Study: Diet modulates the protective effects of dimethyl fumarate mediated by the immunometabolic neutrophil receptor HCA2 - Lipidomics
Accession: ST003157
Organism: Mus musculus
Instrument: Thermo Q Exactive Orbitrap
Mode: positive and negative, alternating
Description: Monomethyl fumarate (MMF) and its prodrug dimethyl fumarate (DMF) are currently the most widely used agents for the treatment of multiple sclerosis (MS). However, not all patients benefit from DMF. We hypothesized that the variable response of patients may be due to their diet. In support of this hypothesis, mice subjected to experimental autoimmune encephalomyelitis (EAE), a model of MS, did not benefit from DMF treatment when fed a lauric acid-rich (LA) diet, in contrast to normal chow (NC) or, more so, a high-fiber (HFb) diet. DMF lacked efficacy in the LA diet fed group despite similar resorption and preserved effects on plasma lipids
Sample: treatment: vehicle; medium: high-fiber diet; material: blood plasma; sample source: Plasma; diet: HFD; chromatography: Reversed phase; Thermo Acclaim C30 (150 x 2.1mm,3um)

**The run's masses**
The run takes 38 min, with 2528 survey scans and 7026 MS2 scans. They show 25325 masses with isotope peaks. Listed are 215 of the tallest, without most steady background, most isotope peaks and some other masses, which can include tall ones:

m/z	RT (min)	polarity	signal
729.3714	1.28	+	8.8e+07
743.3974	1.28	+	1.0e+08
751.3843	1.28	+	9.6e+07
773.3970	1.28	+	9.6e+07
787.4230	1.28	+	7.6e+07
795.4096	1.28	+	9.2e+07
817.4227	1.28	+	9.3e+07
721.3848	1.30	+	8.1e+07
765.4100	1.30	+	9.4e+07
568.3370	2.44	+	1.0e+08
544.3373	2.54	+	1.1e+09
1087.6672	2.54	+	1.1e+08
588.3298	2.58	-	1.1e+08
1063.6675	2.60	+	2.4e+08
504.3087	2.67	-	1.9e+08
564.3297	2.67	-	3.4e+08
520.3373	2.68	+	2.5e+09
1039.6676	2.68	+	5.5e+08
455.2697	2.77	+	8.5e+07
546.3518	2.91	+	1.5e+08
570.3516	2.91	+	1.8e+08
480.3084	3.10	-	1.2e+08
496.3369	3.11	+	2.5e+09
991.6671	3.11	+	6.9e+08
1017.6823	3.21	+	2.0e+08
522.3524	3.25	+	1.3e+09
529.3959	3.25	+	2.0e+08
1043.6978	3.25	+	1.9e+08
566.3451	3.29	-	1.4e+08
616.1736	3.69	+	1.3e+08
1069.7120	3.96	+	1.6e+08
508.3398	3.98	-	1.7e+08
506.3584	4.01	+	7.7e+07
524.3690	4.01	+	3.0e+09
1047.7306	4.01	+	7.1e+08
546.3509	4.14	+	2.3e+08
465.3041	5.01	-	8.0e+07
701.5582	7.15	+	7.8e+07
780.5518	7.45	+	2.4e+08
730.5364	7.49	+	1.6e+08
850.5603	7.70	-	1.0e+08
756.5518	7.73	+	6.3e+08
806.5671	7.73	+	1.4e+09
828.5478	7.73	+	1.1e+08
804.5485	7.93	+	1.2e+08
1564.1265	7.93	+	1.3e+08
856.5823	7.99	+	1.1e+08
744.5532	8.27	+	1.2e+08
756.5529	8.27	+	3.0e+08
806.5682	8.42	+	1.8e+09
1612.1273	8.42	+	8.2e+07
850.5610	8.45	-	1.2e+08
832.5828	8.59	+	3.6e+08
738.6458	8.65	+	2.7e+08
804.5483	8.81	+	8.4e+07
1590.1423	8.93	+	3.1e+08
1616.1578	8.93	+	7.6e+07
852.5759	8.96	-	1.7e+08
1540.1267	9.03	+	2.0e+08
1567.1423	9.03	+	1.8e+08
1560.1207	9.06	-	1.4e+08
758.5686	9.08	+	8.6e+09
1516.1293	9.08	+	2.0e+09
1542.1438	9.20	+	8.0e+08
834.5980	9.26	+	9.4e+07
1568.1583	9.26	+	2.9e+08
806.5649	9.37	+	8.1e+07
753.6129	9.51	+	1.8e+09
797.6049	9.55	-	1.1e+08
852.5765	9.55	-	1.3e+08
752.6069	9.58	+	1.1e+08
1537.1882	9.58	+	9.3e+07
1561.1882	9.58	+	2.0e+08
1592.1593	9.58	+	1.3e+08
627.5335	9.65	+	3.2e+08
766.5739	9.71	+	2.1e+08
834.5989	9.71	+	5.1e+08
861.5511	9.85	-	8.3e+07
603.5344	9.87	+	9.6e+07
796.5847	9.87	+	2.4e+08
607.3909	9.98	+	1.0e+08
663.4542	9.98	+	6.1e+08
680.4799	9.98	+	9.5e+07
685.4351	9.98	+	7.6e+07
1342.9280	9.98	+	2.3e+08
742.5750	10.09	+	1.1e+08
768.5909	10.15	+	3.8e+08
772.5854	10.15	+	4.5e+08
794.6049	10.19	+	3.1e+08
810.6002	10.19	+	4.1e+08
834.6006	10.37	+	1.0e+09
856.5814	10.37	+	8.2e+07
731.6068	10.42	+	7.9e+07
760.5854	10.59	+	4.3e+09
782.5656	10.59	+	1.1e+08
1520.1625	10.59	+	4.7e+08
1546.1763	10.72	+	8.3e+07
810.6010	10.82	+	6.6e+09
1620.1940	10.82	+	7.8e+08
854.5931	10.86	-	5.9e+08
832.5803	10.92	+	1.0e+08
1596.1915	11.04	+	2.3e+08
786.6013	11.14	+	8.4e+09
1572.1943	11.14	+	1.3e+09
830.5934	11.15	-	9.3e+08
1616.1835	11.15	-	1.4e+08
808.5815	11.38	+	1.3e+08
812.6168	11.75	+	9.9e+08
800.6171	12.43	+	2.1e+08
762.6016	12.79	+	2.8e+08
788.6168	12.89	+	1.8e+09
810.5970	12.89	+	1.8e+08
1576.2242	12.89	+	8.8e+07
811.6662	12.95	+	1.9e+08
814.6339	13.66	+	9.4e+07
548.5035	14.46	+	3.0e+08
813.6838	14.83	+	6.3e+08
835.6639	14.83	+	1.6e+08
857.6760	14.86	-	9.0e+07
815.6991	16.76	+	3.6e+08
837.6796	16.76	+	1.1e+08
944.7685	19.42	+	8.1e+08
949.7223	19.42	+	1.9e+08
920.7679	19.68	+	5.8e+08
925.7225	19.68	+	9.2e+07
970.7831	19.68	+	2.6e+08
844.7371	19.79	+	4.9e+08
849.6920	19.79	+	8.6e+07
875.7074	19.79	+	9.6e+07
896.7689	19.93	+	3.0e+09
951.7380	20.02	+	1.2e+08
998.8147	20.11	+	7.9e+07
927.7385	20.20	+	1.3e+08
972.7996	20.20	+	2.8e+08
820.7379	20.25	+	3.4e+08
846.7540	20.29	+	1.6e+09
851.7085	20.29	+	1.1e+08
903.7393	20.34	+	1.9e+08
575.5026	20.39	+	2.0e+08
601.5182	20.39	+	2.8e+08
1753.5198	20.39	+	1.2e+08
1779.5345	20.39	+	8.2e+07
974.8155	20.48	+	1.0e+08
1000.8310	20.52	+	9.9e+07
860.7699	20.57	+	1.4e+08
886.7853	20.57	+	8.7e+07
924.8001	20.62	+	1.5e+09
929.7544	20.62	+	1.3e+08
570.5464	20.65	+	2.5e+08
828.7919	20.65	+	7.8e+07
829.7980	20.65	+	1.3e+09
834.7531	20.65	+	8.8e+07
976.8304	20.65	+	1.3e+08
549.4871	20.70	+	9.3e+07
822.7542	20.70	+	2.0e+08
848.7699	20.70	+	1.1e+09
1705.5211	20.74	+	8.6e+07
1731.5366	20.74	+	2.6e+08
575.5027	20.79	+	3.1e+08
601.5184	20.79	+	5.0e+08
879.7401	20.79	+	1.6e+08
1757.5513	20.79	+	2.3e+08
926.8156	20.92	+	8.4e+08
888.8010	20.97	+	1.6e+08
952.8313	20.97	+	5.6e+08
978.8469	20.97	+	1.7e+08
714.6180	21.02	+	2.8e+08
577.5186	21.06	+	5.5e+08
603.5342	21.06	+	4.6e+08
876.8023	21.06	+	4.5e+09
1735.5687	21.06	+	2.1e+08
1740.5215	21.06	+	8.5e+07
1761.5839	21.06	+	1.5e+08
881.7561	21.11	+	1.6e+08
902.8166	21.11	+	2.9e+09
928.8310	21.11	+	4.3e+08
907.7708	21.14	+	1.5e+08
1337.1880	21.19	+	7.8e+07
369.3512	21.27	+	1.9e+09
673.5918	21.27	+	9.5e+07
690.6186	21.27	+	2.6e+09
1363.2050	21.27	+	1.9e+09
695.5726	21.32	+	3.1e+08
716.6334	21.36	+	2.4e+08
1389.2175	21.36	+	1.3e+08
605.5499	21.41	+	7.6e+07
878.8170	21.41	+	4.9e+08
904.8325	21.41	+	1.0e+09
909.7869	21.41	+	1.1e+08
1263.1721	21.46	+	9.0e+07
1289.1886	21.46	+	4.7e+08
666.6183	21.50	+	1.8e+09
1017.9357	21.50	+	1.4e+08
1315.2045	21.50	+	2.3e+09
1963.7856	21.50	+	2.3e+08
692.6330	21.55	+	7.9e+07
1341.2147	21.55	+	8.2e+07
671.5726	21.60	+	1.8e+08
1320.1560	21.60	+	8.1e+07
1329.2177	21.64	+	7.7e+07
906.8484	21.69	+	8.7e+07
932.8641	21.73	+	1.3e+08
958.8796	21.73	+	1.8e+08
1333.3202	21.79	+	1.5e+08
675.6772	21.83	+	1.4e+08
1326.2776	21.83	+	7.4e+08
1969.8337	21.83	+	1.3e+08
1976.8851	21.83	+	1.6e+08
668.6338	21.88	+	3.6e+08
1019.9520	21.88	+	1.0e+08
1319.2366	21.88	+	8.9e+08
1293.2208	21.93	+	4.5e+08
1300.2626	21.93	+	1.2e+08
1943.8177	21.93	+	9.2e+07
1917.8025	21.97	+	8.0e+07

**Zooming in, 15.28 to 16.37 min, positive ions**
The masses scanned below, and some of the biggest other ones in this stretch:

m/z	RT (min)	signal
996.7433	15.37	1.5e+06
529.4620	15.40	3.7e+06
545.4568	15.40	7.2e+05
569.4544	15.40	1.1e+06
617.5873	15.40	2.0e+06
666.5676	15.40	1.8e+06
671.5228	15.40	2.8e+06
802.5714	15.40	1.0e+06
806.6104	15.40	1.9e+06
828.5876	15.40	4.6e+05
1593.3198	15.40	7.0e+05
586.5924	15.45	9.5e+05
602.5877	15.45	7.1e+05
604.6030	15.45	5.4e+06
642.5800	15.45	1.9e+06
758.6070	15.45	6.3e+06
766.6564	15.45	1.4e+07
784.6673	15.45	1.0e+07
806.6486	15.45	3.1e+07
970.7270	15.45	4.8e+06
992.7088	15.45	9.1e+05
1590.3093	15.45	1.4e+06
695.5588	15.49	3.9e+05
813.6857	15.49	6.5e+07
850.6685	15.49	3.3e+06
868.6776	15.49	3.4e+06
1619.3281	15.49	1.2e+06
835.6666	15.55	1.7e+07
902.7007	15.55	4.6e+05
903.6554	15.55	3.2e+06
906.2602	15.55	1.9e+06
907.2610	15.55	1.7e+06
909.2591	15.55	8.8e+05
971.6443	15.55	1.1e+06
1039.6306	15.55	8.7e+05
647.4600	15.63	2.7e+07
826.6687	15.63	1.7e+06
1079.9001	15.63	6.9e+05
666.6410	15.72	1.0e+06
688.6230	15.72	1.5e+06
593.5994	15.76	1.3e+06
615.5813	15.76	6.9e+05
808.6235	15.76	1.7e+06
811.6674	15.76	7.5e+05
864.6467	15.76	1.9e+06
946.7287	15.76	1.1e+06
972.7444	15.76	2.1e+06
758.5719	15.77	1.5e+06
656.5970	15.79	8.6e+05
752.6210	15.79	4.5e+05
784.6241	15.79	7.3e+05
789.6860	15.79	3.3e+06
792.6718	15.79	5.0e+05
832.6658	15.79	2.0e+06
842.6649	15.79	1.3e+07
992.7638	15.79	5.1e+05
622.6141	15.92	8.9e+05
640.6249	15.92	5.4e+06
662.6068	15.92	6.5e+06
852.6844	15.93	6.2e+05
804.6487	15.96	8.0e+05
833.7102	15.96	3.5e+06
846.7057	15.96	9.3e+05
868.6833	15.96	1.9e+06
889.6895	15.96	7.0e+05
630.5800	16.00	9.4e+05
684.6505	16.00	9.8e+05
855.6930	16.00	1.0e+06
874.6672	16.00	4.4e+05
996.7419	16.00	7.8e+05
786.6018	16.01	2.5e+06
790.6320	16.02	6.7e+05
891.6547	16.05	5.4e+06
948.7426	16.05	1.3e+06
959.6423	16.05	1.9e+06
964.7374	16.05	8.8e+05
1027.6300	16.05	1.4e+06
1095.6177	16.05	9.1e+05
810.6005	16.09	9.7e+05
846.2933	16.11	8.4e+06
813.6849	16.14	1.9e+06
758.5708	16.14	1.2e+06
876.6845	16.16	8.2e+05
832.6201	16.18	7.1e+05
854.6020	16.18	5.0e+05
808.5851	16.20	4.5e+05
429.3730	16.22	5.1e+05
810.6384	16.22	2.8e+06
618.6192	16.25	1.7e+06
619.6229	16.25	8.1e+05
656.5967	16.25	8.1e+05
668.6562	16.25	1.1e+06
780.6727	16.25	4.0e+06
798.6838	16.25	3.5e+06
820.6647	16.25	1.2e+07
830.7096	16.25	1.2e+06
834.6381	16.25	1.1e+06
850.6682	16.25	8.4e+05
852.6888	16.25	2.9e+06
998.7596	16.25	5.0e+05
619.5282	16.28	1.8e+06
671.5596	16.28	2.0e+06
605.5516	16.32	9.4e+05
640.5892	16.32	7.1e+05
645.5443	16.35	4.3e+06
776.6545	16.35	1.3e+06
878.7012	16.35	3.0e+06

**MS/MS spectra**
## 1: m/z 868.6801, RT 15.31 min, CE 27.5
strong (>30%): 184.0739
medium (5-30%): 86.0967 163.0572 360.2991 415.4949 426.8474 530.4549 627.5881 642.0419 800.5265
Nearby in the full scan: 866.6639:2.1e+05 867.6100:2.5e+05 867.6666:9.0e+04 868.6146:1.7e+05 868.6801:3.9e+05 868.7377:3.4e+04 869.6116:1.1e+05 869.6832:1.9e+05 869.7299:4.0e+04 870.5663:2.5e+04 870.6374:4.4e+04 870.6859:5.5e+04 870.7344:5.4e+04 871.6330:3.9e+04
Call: Lipid: PC 42:3 (C50H94NO8P, [M+H]+).
Peak formulas, by exact mass: 627.5881: C39H80O3P+; 184.0739: C5H15NO4P+; 86.0967: C5H12N+

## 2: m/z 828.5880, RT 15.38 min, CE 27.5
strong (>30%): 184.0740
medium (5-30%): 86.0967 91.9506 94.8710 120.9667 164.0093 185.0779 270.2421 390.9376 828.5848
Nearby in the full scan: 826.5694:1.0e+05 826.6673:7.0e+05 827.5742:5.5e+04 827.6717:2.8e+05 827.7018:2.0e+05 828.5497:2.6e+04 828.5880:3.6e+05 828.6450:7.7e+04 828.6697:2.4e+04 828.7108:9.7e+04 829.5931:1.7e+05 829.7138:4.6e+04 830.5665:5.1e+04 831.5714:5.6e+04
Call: A weak lead: PC 36:0, C44H88NO8P, [M+K]+. This ion alone may not settle the call. (p = 0.61).
Peak formulas, by exact mass: 828.5848: precursor; 270.2421: C16H32NO2+; 86.0967: C5H12N+

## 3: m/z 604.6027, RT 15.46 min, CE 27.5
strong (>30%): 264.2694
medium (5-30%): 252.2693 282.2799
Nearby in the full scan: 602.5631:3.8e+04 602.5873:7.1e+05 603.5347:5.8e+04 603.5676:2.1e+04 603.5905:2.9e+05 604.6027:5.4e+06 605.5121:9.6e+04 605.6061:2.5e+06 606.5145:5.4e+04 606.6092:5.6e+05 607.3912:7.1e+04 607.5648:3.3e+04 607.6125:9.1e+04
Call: [M+H-H2O]+ of Cer 18:1;O2/22:0, C40H79NO3 (rule-based lipid annotation).
Peak formulas, by exact mass: 282.2799: C18H36NO+; 264.2694: C18H34N+; 252.2693: C17H34N+

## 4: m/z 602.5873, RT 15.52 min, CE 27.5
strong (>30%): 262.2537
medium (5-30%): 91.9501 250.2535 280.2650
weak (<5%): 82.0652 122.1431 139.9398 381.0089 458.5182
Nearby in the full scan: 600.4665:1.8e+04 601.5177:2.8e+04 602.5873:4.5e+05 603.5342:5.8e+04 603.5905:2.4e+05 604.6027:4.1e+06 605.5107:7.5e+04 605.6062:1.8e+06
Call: A weak lead: Cer 40:2;O2, C40H77NO3, [M+H-H2O]+. (p = 0.65).
Peak formulas, by exact mass: 280.2650: C18H34NO+; 262.2537: C18H32N+; 250.2535: C17H32N+

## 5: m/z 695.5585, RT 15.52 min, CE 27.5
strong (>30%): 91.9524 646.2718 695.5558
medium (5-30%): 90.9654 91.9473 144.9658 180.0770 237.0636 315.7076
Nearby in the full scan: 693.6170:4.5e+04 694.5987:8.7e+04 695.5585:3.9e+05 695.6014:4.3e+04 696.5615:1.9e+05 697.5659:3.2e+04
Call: Reads as inorganic or metal-containing ion. (p = 0.65)

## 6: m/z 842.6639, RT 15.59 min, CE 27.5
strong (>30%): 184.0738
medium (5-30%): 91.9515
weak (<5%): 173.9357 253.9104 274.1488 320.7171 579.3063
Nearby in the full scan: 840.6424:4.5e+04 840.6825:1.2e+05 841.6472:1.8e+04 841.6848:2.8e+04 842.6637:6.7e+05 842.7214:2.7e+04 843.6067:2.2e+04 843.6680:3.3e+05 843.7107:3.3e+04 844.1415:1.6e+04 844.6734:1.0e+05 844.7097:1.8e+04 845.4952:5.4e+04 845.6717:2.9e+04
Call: Level 3: PC 40:2 | C48H92NO8P | [M+H]+. Only the total of carbons and double bonds is known.
Peak formulas, by exact mass: 184.0738: C5H15NO4P+

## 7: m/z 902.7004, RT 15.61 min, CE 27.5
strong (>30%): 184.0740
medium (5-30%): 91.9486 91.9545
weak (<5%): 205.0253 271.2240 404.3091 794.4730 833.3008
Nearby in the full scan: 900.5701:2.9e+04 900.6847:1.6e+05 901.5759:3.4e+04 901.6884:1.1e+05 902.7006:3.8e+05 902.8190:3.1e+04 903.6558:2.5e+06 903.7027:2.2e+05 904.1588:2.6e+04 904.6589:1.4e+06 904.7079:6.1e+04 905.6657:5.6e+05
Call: Likely the lipid PC O-46:7 (C54H96NO7P, [M+H]+). (p = 0.84).
Peak formulas, by exact mass: 184.0740: C5H15NO4P+

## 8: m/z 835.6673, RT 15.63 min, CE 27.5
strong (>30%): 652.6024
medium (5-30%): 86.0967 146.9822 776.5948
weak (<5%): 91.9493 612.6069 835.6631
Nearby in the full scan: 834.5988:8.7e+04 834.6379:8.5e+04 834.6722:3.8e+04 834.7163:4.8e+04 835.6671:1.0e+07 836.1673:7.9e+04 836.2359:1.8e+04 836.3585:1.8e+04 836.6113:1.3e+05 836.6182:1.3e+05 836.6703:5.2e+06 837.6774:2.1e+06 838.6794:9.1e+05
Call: Lipid SM 42:2;O2 (C47H93N2O6P, [M+Na]+); chains and positions are not fixed. (p = 0.96).
Peak formulas, by exact mass: 835.6631: precursor; 776.5948: C44H84NNaO6P+ loss of C3H9N; 146.9822: C2H5NaO4P+; 86.0967: C5H12N+

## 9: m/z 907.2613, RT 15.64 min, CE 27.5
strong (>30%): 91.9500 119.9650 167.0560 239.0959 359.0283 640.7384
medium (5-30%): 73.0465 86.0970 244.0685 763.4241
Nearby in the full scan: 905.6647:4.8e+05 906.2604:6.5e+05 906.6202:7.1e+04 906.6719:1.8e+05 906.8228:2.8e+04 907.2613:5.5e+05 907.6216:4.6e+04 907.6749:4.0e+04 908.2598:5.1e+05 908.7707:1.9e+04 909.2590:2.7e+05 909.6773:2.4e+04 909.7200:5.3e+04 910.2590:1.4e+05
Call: Reads as siloxane background ion. This scan alone may not settle the call. (p = 0.93)

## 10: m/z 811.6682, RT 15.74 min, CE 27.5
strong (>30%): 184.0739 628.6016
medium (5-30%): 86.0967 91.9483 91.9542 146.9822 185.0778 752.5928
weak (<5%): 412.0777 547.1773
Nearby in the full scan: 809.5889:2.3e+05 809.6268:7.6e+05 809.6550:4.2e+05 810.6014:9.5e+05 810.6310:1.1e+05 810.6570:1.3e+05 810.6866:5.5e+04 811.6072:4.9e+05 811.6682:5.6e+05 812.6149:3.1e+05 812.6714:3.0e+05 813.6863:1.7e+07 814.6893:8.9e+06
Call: Best ion formula, uncertain: C45H93N2NaO6P+. This ion alone may not settle the call. (p = 0.79).
Peak formulas, by exact mass: 752.5928: C42H84NNaO6P+ loss of C3H9N; 146.9822: C2H5NaO4P+; 86.0967: C5H12N+

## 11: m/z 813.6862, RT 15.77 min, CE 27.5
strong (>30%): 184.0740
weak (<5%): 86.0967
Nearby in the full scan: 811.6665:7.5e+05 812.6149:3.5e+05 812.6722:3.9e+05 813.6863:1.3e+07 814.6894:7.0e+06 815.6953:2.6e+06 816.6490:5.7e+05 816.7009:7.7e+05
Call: Comes out with scan 8, and the two masses fit one molecule, C47H93N2O6P, as [M+Na]+ there and [M+H]+ here. So this ion is probably C47H94N2O6P+.
Peak formulas, by exact mass: 184.0740: C5H15NO4P+

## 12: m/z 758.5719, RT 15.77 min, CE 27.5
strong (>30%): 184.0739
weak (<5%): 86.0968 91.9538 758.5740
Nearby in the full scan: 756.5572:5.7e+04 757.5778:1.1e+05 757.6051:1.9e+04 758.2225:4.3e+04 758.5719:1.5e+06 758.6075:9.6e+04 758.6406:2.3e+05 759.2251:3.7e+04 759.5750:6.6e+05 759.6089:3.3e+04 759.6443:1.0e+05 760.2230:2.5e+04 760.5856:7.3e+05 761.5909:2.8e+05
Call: phosphatidylcholine; PC 34:2; C42H80NO8P; [M+H]+. Sum composition; the individual chains are not resolved.
Peak formulas, by exact mass: 758.5740: precursor; 184.0739: C5H15NO4P+

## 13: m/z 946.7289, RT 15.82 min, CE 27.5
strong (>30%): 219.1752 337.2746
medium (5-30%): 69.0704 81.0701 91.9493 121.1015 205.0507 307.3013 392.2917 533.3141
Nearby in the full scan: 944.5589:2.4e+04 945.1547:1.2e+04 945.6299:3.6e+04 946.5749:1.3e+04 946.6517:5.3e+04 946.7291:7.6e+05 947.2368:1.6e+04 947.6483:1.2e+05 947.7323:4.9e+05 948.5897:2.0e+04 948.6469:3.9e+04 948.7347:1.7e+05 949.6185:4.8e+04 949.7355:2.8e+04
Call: Fragments with one fitting formula: 121.1015 C9H13+, 81.0701 C6H9+, 69.0704 C5H9+.

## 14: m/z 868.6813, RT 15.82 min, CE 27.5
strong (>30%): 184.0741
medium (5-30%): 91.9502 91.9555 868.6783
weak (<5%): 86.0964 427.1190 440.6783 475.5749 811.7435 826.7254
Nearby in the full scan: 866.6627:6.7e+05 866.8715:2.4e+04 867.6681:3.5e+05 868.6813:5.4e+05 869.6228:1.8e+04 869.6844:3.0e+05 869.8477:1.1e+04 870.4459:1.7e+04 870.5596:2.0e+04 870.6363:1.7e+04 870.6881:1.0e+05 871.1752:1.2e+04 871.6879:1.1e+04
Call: Fragments are those of a phosphatidylcholine. Mass fits PC 42:3, C50H94NO8P, as [M+H]+.
Peak formulas, by exact mass: 868.6783: precursor; 184.0741: C5H15NO4P+

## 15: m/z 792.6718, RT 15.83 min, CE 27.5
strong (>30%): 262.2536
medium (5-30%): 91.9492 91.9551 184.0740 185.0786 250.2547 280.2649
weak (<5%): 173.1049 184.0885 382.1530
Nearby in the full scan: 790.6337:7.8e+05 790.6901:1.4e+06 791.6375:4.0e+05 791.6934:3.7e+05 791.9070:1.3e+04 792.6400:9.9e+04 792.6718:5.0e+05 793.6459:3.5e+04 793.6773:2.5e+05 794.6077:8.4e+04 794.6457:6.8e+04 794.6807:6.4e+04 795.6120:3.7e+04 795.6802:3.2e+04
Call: Likely the lipid HexCer 42:2;O2 (C48H91NO8, [M+H-H2O]+). (p = 0.72).
Peak formulas, by exact mass: 280.2649: C18H34NO+; 262.2536: C18H32N+; 250.2547: C17H32N+

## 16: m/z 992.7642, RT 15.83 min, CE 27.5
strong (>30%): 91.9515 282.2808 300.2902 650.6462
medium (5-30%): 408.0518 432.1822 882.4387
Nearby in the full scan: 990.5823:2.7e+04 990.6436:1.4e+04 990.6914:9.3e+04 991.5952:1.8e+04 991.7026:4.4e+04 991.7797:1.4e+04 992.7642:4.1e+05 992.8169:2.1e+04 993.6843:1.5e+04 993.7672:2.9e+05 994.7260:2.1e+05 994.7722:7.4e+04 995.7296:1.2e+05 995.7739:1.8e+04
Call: Likely formula C54H105NO14 ([M+H]+, ion C54H106NO14+). This scan alone may not settle the call. (p = 0.79).
Peak formulas, by exact mass: 650.6462: C42H84NO3+; 300.2902: C18H38NO2+; 282.2808: C18H36NO+

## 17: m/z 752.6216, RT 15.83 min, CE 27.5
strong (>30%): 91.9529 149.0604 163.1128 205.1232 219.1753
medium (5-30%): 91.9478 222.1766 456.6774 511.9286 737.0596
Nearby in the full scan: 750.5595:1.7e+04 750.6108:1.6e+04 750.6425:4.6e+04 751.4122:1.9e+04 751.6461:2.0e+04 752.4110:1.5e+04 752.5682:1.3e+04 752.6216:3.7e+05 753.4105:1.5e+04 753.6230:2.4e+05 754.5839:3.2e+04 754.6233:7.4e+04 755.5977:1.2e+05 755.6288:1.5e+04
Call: Best ion formula, uncertain: C48H82NO5+. This scan alone may not settle the call. (p = 0.75).
Peak formulas, by exact mass: 219.1753: C15H23O+; 205.1232: C13H17O2+; 163.1128: C11H15O+; 149.0604: C9H9O2+

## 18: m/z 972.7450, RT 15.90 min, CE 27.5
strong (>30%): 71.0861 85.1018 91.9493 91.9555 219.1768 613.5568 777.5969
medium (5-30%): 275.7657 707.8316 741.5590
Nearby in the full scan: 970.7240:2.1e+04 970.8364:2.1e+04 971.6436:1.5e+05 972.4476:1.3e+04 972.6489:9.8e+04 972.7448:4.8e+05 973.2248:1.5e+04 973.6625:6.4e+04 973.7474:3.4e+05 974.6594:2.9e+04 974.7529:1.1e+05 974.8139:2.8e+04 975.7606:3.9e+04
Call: Fragments with one fitting formula: 85.1018 C6H13+, 71.0861 C5H11+.

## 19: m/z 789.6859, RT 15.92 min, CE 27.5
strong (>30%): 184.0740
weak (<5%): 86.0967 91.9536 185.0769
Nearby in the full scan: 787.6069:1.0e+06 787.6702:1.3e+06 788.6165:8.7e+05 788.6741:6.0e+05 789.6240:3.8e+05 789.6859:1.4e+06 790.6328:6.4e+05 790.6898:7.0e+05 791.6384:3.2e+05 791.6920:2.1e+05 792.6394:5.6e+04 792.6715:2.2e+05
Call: Fragments are those of a sphingomyelin. Mass fits SM 40:0;O2, C45H93N2O6P, as [M+H]+. Sum composition; the individual chains are not resolved.
Peak formulas, by exact mass: 184.0740: C5H15NO4P+; 86.0967: C5H12N+

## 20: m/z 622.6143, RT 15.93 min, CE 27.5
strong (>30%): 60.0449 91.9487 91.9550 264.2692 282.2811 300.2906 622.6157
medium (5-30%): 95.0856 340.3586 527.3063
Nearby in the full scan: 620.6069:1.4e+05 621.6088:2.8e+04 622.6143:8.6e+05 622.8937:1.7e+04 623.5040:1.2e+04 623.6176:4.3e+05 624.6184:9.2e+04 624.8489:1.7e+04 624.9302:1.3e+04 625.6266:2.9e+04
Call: [M+H]+ of Cer 18:1;O2/22:0, C40H79NO3 (rule-based lipid annotation).
Peak formulas, by exact mass: 622.6157: precursor; 340.3586: C22H46NO+; 300.2906: C18H38NO2+; 282.2811: C18H36NO+; 264.2692: C18H34N+; 95.0856: C7H11+; 60.0449: C2H6NO+

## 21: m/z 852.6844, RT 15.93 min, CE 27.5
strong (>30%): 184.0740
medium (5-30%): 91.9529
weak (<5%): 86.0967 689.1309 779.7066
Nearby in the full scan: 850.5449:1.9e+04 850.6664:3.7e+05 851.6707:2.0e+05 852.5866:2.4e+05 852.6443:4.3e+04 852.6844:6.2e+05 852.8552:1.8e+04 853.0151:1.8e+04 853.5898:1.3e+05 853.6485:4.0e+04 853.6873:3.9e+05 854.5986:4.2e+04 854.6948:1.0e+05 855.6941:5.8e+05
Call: [M+H]+ of PC O-42:4, C50H94NO7P (rule-based lipid annotation).
Peak formulas, by exact mass: 184.0740: C5H15NO4P+; 86.0967: C5H12N+

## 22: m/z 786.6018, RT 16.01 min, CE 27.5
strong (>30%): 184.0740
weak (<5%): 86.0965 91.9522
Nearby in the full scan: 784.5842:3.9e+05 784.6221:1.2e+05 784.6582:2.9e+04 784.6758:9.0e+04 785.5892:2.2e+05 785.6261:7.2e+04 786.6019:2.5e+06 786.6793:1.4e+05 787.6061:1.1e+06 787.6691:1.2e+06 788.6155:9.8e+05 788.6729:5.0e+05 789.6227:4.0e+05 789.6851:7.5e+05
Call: Fragments are those of a phosphatidylcholine. Mass fits PC 36:2, C44H84NO8P, as [M+H]+.
Peak formulas, by exact mass: 184.0740: C5H15NO4P+

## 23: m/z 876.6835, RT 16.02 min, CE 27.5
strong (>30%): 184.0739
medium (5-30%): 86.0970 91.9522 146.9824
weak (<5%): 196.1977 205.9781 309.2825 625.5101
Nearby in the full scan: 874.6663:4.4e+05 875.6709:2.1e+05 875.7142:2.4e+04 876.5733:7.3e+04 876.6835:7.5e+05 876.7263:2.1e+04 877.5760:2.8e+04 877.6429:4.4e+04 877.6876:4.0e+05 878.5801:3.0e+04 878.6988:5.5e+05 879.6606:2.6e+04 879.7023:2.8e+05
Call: Likely formula C52H94NO7P ([M+H]+, ion C52H95NO7P+). This scan alone may not settle the call. (p = 0.85).
Peak formulas, by exact mass: 184.0739: C5H15NO4P+; 86.0970: C5H12N+

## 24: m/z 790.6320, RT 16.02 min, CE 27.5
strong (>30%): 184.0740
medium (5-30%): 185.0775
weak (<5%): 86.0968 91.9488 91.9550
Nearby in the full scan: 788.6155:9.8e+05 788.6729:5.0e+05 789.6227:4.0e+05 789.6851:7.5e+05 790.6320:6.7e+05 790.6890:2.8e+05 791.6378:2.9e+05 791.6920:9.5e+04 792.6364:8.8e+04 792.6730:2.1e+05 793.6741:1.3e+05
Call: Lipid: PC 36:0 (C44H88NO8P, [M+H]+).
Peak formulas, by exact mass: 184.0740: C5H15NO4P+; 86.0968: C5H12N+

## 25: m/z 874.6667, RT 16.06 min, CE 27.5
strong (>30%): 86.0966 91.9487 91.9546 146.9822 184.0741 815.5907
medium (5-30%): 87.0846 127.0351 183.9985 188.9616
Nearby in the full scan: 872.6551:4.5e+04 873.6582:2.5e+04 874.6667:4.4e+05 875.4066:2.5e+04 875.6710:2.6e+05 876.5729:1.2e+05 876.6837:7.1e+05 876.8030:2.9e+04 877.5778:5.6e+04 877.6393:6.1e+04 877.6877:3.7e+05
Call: Likely the lipid PC O-44:7 (C52H92NO7P, [M+H]+). Much of the strong signal is not assigned to this ion.

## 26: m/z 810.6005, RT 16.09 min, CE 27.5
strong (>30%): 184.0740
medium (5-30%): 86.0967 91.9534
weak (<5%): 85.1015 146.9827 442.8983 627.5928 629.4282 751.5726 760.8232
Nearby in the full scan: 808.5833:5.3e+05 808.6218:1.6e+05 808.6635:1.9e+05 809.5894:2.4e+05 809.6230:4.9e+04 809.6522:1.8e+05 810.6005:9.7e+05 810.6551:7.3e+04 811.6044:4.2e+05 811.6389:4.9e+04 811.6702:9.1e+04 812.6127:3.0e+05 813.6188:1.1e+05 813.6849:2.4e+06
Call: Likely formula C46H84NO8P ([M+H]+, ion C46H85NO8P+). (p = 0.95). Likely class: Glycerophospholipids.
Peak formulas, by exact mass: 184.0740: C5H15NO4P+; 86.0967: C5H12N+

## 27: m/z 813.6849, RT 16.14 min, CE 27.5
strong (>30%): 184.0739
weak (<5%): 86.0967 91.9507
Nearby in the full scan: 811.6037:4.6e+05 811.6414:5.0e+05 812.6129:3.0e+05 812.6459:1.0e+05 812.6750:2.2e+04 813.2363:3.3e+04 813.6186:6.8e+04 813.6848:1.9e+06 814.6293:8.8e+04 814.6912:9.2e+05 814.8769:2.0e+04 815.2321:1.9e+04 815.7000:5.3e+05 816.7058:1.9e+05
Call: SM 42:2;O2, C47H93N2O6P, [M+H]+; sphingomyelin by its class-specific fragments.
Peak formulas, by exact mass: 184.0739: C5H15NO4P+

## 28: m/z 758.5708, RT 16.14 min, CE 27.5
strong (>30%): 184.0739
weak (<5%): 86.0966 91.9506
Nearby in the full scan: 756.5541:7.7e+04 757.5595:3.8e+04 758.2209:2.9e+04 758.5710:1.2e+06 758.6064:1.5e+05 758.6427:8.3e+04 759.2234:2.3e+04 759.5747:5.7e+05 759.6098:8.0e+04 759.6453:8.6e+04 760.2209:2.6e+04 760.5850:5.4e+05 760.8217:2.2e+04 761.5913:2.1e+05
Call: Lipid: PC 34:2 (C42H80NO8P, [M+H]+).
Peak formulas, by exact mass: 184.0739: C5H15NO4P+

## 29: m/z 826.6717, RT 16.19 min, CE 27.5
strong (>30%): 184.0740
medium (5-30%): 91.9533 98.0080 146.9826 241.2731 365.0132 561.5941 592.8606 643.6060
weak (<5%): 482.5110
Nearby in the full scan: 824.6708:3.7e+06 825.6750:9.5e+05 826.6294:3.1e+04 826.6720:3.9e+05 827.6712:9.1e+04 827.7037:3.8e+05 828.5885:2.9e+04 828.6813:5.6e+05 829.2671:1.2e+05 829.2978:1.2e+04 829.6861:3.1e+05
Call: Likely formula C48H92NO7P ([M+H]+, ion C48H93NO7P+). This scan alone may not settle the call. (p = 0.80).
Peak formulas, by exact mass: 643.6060: C43H79O3+; 561.5941: C39H77O+; 184.0740: C5H15NO4P+

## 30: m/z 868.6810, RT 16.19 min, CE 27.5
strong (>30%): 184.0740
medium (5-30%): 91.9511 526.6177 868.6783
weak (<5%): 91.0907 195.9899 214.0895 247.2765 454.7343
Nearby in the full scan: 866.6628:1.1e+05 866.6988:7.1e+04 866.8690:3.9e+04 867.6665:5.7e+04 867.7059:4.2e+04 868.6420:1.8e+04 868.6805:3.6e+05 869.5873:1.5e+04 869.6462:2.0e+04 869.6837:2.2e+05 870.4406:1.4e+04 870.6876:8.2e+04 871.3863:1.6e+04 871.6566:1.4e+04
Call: PC 42:3, C50H94NO8P, [M+H]+; phosphatidylcholine by its class-specific fragments.
Peak formulas, by exact mass: 868.6783: precursor; 184.0740: C5H15NO4P+

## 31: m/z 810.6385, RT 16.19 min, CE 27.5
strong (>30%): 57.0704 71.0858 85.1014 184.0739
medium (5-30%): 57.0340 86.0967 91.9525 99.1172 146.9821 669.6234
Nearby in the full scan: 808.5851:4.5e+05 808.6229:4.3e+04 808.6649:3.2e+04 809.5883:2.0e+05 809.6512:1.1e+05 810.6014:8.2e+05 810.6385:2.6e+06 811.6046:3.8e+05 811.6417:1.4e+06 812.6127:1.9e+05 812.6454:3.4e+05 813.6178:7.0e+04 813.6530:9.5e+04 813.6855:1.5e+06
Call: Best ion formula, uncertain: C47H89NO7P+. (p = 0.72).
Peak formulas, by exact mass: 669.6234: C45H81O3+; 184.0739: C5H15NO4P+; 99.1172: C7H15+; 86.0967: C5H12N+; 85.1014: C6H13+; 71.0858: C5H11+; 57.0704: C4H9+; 57.0340: C3H5O+

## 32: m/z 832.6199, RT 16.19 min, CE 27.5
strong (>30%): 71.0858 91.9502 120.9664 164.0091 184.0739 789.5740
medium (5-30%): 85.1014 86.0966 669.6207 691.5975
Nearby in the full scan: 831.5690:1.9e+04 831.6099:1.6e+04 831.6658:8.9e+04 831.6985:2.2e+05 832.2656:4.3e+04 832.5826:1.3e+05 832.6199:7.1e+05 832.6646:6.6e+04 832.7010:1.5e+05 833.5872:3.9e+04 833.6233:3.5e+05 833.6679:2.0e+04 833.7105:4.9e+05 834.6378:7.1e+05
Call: Comes out with scan 31, and together they fit one molecule, C47H88NO7P, as [M+H]+ there and [M+Na]+ here. From this scan alone: Best ion formula, uncertain: C49H87NO7P+. This scan alone may not settle the call. (p = 0.71).
Peak formulas, by exact mass: 669.6207: C45H81O3+; 184.0739: C5H15NO4P+; 86.0966: C5H12N+; 85.1014: C6H13+; 71.0858: C5H11+

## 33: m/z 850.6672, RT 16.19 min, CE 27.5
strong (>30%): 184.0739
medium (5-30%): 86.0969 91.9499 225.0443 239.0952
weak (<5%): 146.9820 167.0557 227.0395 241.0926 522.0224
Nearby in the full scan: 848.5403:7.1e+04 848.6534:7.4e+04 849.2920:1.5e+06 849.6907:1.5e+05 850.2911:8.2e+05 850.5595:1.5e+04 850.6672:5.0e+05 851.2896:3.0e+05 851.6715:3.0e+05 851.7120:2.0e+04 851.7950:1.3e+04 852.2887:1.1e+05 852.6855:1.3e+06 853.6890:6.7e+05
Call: Likely formula C50H92NO7P ([M+H]+, ion C50H93NO7P+). (p = 0.83) The spectrum may be mixed.
Peak formulas, by exact mass: 184.0739: C5H15NO4P+; 86.0969: C5H12N+

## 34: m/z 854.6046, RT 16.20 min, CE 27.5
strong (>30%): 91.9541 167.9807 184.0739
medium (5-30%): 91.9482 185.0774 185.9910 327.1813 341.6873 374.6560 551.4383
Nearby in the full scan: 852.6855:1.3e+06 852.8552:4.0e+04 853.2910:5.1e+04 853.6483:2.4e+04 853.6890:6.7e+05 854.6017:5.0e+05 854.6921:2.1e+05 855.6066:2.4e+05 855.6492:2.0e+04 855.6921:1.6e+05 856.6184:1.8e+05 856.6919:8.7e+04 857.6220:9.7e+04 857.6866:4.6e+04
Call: Comes out with scan 31, and together they fit one molecule, C47H88NO7P, as [M+H]+ there and [M+2Na-H]+ here. Going by this scan only: Best ion formula, uncertain: C46H90KNO8P+. This ion alone may not settle the call.

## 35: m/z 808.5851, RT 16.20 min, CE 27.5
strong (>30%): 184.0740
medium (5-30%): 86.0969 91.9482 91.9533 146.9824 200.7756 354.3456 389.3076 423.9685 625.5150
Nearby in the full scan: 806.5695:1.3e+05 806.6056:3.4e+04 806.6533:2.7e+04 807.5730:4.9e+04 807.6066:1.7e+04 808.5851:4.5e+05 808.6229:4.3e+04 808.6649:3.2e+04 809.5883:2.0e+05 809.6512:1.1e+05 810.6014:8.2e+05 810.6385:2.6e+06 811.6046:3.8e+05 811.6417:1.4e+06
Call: Likely formula C46H82NO8P ([M+H]+, ion C46H83NO8P+). (p = 0.79). Likely class: Glycerophospholipids. This scan alone may not settle the call.
Peak formulas, by exact mass: 389.3076: C25H41O3+; 184.0740: C5H15NO4P+; 86.0969: C5H12N+

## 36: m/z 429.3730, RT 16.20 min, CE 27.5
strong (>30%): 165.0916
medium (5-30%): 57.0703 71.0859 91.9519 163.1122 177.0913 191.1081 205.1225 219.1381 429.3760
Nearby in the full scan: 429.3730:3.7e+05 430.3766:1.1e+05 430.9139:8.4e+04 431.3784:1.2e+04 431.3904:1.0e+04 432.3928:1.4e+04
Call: Ion formula C29H49O2+; adduct and structure open. (p = 0.99).
Ranked candidates: Cc1c(C)c2c(c(C)c1O)C=CC(C)(CCCC(C)CCCC(C)CCCC(C)C)O2 as [M+H]+: 0.12; Tocopherylquinone, CC1=C(C)C(=O)C(CCC(C)(O)CCCC(C)CCCC(C)CCCC(C)C)=C(C)C1=O as [M+H-H2O]+: 0.09; Cc1c(C)c2c(c(C)c1O)CCC(C)(CCCC(C)CCCC(C)CCCC(C)(C)O)O2 as [M+H-H2O]+: 0.04; 13-hydroxy-alpha-tocopherol, Cc1c(C)c2c(c(C)c1O)CCC(C)(CCCC(C)CCCC(C)CCCC(C)CO)O2 as [M+H-H2O]+: 0.03; something else: 0.72
Peak formulas, by exact mass: 429.3760: precursor; 219.1381: C14H19O2+; 205.1225: C13H17O2+; 191.1081: C12H15O2+; 177.0913: C11H13O2+; 165.0916: C10H13O2+; 163.1122: C11H15O+; 71.0859: C5H11+; 57.0703: C4H9+

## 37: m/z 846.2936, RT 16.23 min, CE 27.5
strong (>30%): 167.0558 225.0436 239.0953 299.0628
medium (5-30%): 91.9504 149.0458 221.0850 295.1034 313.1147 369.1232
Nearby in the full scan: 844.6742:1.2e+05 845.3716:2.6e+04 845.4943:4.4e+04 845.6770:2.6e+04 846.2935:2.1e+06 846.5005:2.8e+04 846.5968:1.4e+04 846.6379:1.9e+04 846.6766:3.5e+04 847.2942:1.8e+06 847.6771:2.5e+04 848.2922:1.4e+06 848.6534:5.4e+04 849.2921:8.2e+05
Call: Reads as siloxane background ion. (p = 0.95)

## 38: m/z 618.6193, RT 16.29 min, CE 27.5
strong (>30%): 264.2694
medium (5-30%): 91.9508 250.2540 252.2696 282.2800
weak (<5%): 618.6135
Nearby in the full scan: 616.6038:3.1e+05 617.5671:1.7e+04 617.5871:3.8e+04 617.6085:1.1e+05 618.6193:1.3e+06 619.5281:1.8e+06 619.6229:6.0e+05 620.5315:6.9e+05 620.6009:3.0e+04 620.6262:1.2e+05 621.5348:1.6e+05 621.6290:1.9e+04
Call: The fragments point to ceramide: Cer 18:1;O2/23:0, C41H81NO3, [M+H-H2O]+.
Peak formulas, by exact mass: 618.6135: precursor; 282.2800: C18H36NO+; 264.2694: C18H34N+; 252.2696: C17H34N+; 250.2540: C17H32N+

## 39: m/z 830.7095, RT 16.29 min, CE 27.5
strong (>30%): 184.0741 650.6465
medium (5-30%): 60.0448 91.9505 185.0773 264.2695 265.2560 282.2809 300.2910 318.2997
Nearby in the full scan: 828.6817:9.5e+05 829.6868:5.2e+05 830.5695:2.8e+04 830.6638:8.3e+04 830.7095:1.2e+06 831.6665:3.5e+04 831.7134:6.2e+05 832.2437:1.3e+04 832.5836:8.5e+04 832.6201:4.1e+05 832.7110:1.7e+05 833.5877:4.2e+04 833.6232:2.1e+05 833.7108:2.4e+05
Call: Losses from the precursor: C6H12O6 to 650.6465. Fragments with one fitting formula: 60.0448 C2H6NO+.

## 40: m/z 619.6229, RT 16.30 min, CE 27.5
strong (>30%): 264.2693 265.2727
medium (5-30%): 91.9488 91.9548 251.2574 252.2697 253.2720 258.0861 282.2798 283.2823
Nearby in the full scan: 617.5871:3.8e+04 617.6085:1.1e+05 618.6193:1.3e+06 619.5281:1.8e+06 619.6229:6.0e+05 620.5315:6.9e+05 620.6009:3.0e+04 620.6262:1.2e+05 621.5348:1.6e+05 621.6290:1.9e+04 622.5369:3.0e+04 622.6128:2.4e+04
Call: Lipid Cer 41:1;O2 (C41H81NO3, [M+H-H2O]+); chains and positions are not fixed. What was isolated is the M+1 isotope of that ion. (p = 0.92) The spectrum may be mixed.

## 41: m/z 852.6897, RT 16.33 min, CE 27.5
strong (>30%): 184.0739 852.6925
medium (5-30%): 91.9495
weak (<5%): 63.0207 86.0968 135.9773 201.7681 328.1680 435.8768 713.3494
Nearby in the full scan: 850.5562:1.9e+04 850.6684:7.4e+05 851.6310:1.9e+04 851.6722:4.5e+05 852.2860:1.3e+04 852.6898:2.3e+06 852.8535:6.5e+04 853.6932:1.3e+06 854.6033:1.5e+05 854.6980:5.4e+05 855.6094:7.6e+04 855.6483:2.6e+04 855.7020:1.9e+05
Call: A weak lead: PC O-42:4, C50H94NO7P, [M+H]+. This scan alone may not settle the call. (p = 0.65).
Peak formulas, by exact mass: 852.6925: precursor; 184.0739: C5H15NO4P+; 86.0968: C5H12N+

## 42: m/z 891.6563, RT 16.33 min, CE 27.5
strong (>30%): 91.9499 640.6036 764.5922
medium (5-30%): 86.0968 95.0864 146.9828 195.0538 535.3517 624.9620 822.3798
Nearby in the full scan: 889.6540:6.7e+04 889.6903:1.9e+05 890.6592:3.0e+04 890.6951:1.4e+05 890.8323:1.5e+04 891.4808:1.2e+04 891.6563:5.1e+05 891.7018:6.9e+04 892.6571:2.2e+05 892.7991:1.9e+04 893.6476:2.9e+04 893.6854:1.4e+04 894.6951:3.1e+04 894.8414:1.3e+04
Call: Fragments with one fitting formula: 95.0864 C7H11+, 86.0968 C5H12N+. Possible markers: 86.0968 (leucine or isoleucine immonium).

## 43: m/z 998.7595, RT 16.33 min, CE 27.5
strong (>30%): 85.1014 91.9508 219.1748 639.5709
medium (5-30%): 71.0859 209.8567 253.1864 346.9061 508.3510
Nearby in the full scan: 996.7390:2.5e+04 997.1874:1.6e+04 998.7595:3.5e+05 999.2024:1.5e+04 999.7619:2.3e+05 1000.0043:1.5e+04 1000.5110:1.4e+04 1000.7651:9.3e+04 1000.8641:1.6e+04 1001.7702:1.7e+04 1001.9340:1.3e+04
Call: Fragments with one fitting formula: 85.1014 C6H13+, 71.0859 C5H11+.

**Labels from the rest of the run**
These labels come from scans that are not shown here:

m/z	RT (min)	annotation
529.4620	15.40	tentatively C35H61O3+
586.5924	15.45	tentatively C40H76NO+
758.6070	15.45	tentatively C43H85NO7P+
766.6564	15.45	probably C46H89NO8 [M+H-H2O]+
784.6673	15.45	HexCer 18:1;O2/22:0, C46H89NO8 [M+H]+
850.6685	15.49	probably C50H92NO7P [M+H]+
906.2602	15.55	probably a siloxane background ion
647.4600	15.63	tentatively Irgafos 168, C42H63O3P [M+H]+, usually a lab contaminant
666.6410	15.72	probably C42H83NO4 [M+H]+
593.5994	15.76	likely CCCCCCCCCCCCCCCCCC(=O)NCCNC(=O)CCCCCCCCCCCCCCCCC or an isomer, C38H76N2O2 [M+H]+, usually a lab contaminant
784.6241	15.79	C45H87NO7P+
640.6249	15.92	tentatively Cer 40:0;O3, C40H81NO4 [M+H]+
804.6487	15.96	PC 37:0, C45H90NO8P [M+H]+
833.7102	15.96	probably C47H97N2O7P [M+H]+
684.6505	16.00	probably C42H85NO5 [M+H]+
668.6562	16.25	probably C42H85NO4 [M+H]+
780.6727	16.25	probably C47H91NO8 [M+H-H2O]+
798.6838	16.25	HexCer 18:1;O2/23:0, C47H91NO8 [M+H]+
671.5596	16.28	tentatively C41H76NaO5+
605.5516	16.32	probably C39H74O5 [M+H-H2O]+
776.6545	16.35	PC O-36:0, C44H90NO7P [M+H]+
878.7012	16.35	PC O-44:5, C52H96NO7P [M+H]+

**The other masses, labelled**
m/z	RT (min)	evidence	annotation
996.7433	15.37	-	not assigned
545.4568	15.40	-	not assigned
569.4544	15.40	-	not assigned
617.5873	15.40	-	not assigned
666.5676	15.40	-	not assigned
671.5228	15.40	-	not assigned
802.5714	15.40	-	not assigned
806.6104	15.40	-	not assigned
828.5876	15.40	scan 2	tentatively PC 36:0, C44H88NO8P [M+K]+
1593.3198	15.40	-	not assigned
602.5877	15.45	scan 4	tentatively Cer 40:2;O2, C40H77NO3 [M+H-H2O]+
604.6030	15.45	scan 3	Cer 18:1;O2/22:0, C40H79NO3 [M+H-H2O]+
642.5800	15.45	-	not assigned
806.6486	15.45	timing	probably [M+Na]+ of the molecule that gives 784.6673 (HexCer 18:1;O2/22:0)
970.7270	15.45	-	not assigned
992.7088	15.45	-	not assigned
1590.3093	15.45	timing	probably [2M+Na]+ of the molecule that gives 784.6673 (HexCer 18:1;O2/22:0)
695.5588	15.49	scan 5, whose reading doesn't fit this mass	not assigned
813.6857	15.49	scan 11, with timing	probably [M+H]+ of the molecule that gives 835.6666 (SM 42:2;O2)
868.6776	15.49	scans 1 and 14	PC 42:3, C50H94NO8P [M+H]+
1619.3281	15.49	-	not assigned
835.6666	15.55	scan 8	SM 42:2;O2, C47H93N2O6P [M+Na]+
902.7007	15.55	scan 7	likely PC O-46:7, C54H96NO7P [M+H]+
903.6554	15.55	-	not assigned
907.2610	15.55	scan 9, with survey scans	probably an isotope peak of 906.2602
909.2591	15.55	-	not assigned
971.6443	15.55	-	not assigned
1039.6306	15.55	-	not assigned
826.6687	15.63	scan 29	probably C48H92NO7P [M+H]+
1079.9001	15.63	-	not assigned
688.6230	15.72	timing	probably [M+Na]+ of the molecule that gives 666.6410 (C42H83NO4)
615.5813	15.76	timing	probably [M+Na]+ of the molecule that gives 593.5994 (C38H76N2O2), usually a lab contaminant
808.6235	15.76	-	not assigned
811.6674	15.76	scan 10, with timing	probably [M+Na]+ of the molecule that gives 789.6860 (SM 40:0;O2)
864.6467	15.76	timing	probably [M+Na]+ of the molecule that gives 842.6649 (PC 40:2)
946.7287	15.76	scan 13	not assigned
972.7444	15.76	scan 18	not assigned
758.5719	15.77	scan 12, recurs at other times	PC 34:2, C42H80NO8P [M+H]+ (perhaps background, or a peak's tail)
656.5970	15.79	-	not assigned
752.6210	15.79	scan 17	tentatively C48H82NO5+
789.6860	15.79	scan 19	SM 40:0;O2, C45H93N2O6P [M+H]+
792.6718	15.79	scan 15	likely HexCer 42:2;O2, C48H91NO8 [M+H-H2O]+
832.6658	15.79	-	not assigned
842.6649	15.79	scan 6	PC 40:2, C48H92NO8P [M+H]+
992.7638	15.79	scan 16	probably C54H105NO14 [M+H]+
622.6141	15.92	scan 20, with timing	Cer 18:1;O2/22:0, C40H79NO3 [M+H]+, though it may just be [M+H-H2O]+ of the molecule that gives 640.6249 (tentatively Cer 40:0;O3)
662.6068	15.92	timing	probably [M+Na]+ of the molecule that gives 640.6249 (tentatively Cer 40:0;O3)
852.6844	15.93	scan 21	PC O-42:4, C50H94NO7P [M+H]+
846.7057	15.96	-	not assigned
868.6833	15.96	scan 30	PC 42:3, C50H94NO8P [M+H]+
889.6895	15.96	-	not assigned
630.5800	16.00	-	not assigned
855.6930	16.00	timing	probably [M+Na]+ of the molecule that gives 833.7102 (C47H97N2O7P)
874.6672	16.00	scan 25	likely PC O-44:7, C52H92NO7P [M+H]+ (the spectrum may be mixed)
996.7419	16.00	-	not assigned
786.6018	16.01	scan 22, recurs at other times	PC 36:2, C44H84NO8P [M+H]+ (perhaps background, or a peak's tail)
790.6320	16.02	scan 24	PC 36:0, C44H88NO8P [M+H]+
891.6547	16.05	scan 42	not assigned
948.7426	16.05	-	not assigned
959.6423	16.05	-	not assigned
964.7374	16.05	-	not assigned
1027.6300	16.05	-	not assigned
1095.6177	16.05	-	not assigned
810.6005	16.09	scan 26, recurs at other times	probably C46H84NO8P [M+H]+ (perhaps background, or a peak's tail)
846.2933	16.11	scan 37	probably a siloxane background ion
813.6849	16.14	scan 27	SM 42:2;O2, C47H93N2O6P [M+H]+
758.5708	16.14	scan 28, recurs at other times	PC 34:2, C42H80NO8P [M+H]+ (perhaps background, or a peak's tail)
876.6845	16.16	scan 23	probably C52H94NO7P [M+H]+
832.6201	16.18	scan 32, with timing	tentatively C49H87NO7P+, though it may just be [M+Na]+ of the molecule that gives 810.6384 (tentatively C47H88NO7P)
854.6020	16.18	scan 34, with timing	tentatively C46H90KNO8P+, though it may just be [M+2Na-H]+ of the molecule that gives 810.6384 (tentatively C47H88NO7P)
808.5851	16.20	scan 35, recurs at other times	probably C46H82NO8P [M+H]+ (perhaps background, or a peak's tail)
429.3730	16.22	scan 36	C29H49O2+
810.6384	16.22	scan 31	tentatively C47H89NO7P+
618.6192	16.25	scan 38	Cer 18:1;O2/23:0, C41H81NO3 [M+H-H2O]+
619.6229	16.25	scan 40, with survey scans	probably an isotope peak of 618.6192
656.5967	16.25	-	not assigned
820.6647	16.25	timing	probably [M+Na]+ of the molecule that gives 798.6838 (HexCer 18:1;O2/23:0)
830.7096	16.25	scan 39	not assigned
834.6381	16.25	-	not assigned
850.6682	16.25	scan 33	probably C50H92NO7P [M+H]+ (the spectrum may be mixed)
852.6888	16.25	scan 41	tentatively PC O-42:4, C50H94NO7P [M+H]+
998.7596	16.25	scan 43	not assigned
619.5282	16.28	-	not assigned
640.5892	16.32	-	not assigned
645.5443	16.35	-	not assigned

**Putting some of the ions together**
- At 15.45 min, 3 masses probably come from one molecule, HexCer 18:1;O2/22:0 (C46H89NO8): 784.6673 [M+H]+, 806.6486 [M+Na]+ and 1590.3093 [2M+Na]+.
- At 15.55 min, 2 masses probably come from one molecule, SM 42:2;O2 (C47H93N2O6P): 835.6666 [M+Na]+ and 813.6857 [M+H]+.
- At 15.72 min, 2 masses probably come from one molecule, C42H83NO4: 666.6410 [M+H]+ and 688.6230 [M+Na]+.
- At 15.76 min, 2 masses probably come from one molecule, likely CCCCCCCCCCCCCCCCCC(=O)NCCNC(=O)CCCCCCCCCCCCCCCCC or an isomer (C38H76N2O2), usually a lab contaminant: 593.5994 [M+H]+ and 615.5813 [M+Na]+.
- At 15.79 min, 2 masses probably come from one molecule, PC 40:2 (C48H92NO8P): 842.6649 [M+H]+ and 864.6467 [M+Na]+.
- At 15.79 min, 2 masses probably come from one molecule, SM 40:0;O2 (C45H93N2O6P): 789.6860 [M+H]+ and 811.6674 [M+Na]+.
- At 15.92 min, 2 masses probably come from one molecule, tentatively Cer 40:0;O3 (C40H81NO4): 640.6249 [M+H]+ and 662.6068 [M+Na]+.
- At 15.96 min, 2 masses probably come from one molecule, C47H97N2O7P: 833.7102 [M+H]+ and 855.6930 [M+Na]+.
- At 16.25 min, 2 masses probably come from one molecule, HexCer 18:1;O2/23:0 (C47H91NO8): 798.6838 [M+H]+ and 820.6647 [M+Na]+.